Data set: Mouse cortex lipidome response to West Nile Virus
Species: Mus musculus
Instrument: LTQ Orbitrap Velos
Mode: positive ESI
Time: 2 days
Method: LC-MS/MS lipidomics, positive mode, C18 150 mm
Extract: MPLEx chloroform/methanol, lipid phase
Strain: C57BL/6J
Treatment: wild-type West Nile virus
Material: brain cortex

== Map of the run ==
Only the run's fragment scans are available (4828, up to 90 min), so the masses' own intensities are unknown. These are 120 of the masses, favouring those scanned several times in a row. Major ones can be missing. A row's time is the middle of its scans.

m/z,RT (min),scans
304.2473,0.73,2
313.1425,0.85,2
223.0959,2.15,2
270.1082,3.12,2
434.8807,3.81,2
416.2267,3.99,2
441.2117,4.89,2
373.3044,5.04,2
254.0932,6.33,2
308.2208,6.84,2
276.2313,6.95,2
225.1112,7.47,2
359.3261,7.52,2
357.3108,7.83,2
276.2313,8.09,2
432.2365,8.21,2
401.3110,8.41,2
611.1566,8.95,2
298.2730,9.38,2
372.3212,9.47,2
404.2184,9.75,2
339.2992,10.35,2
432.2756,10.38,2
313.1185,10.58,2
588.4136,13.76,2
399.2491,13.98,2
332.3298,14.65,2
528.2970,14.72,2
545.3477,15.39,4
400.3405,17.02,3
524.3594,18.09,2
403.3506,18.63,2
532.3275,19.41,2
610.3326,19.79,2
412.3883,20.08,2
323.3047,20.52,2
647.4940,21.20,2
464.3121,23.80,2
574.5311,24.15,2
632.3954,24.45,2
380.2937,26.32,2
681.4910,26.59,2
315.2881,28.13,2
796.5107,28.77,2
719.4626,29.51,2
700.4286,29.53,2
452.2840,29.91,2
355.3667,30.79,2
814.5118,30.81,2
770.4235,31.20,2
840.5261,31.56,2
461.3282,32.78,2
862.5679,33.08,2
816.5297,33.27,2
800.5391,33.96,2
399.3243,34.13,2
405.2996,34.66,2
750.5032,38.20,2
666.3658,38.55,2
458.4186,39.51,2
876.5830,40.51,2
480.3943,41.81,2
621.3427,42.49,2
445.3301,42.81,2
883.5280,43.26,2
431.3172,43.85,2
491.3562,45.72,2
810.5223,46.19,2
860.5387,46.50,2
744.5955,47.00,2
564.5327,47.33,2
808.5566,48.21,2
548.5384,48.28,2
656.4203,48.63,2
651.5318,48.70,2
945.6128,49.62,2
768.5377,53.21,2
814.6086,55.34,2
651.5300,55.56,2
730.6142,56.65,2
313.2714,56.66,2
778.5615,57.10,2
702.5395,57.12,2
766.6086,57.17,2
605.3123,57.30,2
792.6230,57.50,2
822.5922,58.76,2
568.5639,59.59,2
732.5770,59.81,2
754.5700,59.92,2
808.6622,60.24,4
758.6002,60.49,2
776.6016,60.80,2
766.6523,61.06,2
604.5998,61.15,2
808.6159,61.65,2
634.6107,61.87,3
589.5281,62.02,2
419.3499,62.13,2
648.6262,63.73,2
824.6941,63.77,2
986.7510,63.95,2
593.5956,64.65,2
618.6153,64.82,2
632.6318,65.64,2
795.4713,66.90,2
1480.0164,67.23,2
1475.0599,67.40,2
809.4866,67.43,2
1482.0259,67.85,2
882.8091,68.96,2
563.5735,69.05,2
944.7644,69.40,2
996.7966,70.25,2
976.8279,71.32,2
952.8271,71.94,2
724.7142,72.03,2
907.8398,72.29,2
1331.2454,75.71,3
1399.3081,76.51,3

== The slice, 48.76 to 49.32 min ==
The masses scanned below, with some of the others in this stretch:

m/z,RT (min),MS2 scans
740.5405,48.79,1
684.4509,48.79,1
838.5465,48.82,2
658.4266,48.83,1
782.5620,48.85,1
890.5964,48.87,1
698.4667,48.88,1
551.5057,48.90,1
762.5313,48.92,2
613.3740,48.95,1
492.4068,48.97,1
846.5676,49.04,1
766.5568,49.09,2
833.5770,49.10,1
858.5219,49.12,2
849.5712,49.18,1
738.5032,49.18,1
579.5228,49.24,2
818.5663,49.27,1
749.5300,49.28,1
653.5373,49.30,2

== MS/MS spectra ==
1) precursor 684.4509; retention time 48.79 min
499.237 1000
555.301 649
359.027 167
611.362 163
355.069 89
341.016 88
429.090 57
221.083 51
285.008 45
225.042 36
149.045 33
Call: Likely siloxane background ion. Estimated probability 0.95.

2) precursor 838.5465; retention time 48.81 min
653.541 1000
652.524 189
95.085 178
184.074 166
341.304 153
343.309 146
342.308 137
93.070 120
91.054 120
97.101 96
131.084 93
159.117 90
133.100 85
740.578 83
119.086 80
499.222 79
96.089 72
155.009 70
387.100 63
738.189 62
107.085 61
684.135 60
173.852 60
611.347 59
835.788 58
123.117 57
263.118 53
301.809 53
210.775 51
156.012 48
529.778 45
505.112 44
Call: A weak lead: PS 40:6, C46H78NO10P, [M+H]+. What was isolated is the M+2 isotope of that ion. Estimated probability 0.62.

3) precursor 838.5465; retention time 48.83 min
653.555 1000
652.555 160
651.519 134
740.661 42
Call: Probably PS 40:6, C46H78NO10P, as [M+H]+. What was isolated is the M+2 isotope of that ion. Estimated probability 0.71.

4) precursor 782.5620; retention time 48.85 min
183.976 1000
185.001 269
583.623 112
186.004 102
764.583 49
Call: Tentative composition C44H81NO8P+. This scan alone may not settle the call. Estimated probability 0.67.

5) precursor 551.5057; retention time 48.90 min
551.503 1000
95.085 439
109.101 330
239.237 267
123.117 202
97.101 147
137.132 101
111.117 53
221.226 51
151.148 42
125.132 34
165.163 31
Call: By mass alone: 165.163 C12H21+, 151.148 C11H19+, 137.132 C10H17+, 125.132 C9H17+, 123.117 C9H15+, 111.117 C8H15+, 109.101 C8H13+, 97.101 C7H13+, 95.085 C7H11+.

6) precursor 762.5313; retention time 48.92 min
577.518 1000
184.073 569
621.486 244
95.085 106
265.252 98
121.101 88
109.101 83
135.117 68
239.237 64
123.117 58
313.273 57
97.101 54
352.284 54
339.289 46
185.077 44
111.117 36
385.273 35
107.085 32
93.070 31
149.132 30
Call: By mass alone: 135.117 C10H15+, 123.117 C9H15+, 121.101 C9H13+, 109.101 C8H13+, 97.101 C7H13+, 95.085 C7H11+.

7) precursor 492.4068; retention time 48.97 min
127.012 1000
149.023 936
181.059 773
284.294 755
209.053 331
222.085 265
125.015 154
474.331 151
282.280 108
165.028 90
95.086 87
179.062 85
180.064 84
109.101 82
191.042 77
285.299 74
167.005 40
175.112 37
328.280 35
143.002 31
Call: By mass alone: 109.101 C8H13+, 95.086 C7H11+.

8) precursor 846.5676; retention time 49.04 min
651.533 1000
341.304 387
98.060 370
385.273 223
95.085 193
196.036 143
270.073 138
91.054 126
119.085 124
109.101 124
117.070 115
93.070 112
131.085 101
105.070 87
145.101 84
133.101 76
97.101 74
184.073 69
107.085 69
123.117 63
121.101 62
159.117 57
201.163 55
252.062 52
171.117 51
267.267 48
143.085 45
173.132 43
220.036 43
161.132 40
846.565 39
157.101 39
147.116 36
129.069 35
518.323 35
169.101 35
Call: By mass alone: 171.117 C13H15+, 159.117 C12H15+, 145.101 C11H13+, 133.101 C10H13+, 131.085 C10H11+, 123.117 C9H15+, 121.101 C9H13+, 119.085 C9H11+, 117.070 C9H9+, 109.101 C8H13+, 107.085 C8H11+, 105.070 C8H9+, 98.060 C5H8NO+, 97.101 C7H13+, 95.085 C7H11+, 93.070 C7H9+, 91.054 C7H7+.

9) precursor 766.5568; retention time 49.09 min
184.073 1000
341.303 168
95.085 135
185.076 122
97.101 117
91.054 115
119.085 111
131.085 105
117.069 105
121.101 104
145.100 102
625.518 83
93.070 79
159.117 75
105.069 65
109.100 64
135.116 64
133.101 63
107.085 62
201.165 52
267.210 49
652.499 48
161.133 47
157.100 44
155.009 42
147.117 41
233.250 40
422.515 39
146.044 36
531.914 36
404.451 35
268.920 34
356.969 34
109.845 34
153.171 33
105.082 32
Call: Tentative composition C40H81NO10P+. This scan alone may not settle the call. Estimated probability 0.64.
Annotated peaks:
91.054 C7H7+
93.070 C7H9+
95.085 C7H11+
97.101 C7H13+
105.069 C8H9+
107.085 C8H11+
109.100 C8H13+
117.069 C9H9+
119.085 C9H11+
121.101 C9H13+
131.085 C10H11+
133.101 C10H13+
145.100 C11H13+
147.117 C11H15+
155.009 C3H8O5P+
159.117 C12H15+
184.073 C5H15NO4P+
267.210 C20H27+
341.303 C21H41O3+

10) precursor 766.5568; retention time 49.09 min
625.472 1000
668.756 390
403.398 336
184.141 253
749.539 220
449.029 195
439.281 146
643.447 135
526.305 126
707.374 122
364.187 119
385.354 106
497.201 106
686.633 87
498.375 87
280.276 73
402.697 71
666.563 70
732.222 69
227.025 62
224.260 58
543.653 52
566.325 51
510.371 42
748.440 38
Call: Tentative composition C40H81NO10P+. This scan alone may not settle the call.

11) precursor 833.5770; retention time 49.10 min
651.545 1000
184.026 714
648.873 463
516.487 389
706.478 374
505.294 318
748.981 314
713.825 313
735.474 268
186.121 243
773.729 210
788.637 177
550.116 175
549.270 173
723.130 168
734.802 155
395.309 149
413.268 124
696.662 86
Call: A weak lead: PE 42:8, C47H78NO8P, [M+NH4]+. This scan alone may not settle the call. Estimated probability 0.66.
Annotated peaks:
413.268 C26H37O4+
505.294 C28H44NO5P+•
549.270 C28H42N2O7P+
706.478 C40H69NO7P+

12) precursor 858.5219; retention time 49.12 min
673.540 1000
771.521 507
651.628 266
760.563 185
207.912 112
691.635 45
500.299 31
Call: Ion C46H78NNaO10P+, likely [M+Na]+ of C46H78NO10P; structure open. Estimated probability 0.91. Class: Glycerophospholipids. This scan alone may not settle the call.
Annotated peaks:
673.540 C42H73O6+

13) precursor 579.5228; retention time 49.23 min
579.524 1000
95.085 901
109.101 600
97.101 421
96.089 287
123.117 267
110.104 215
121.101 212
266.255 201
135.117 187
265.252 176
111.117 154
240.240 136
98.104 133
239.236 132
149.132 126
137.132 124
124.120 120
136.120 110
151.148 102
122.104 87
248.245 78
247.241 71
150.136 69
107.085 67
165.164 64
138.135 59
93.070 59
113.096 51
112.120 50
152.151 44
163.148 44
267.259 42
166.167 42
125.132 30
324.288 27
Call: By mass alone: 165.164 C12H21+, 151.148 C11H19+, 149.132 C11H17+, 137.132 C10H17+, 135.117 C10H15+, 123.117 C9H15+, 121.101 C9H13+, 113.096 C7H13O+, 111.117 C8H15+, 109.101 C8H13+, 107.085 C8H11+, 97.101 C7H13+, 95.085 C7H11+, 93.070 C7H9+. Formula candidates: C39H67N2O+ 0.09.

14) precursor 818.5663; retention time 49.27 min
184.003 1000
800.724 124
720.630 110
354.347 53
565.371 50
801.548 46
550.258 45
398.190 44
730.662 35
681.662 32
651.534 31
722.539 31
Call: Ion C47H81NO8P+, likely [M+H]+ of C47H80NO8P; structure open. This scan alone may not settle the call. Estimated probability 0.75.

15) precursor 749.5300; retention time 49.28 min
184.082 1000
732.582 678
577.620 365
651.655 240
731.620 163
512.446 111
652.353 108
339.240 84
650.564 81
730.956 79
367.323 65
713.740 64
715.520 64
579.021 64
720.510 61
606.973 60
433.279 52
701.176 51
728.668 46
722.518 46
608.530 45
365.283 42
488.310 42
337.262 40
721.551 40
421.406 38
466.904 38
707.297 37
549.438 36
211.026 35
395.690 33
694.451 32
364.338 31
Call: Tentative composition C40H78O10P+. This scan alone may not settle the call. Some main peaks are unassigned, so the spectrum may be mixed.

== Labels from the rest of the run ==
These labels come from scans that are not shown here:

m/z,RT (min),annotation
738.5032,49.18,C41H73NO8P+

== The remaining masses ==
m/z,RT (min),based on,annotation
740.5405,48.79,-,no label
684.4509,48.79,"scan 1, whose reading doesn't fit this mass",no label
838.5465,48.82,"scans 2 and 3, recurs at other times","perhaps an isotope peak of C46H79NO10P+ (perhaps background, or a peak's tail)"
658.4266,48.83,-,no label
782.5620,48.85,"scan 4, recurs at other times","tentatively C44H81NO8P+ (perhaps background, or a peak's tail)"
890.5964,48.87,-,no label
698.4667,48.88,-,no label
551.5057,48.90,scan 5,no label
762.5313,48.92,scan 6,no label
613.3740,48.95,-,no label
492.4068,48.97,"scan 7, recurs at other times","no label (perhaps background, or a peak's tail)"
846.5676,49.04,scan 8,no label
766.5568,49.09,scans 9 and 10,tentatively C40H81NO10P+
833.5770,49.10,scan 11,"tentatively PE 42:8, C47H78NO8P [M+NH4]+"
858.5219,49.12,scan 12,probably C46H78NO10P [M+Na]+
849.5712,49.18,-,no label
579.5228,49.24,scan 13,no label
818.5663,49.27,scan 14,probably C47H80NO8P [M+H]+
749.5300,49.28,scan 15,tentatively C40H78O10P+ (the spectrum may be mixed)
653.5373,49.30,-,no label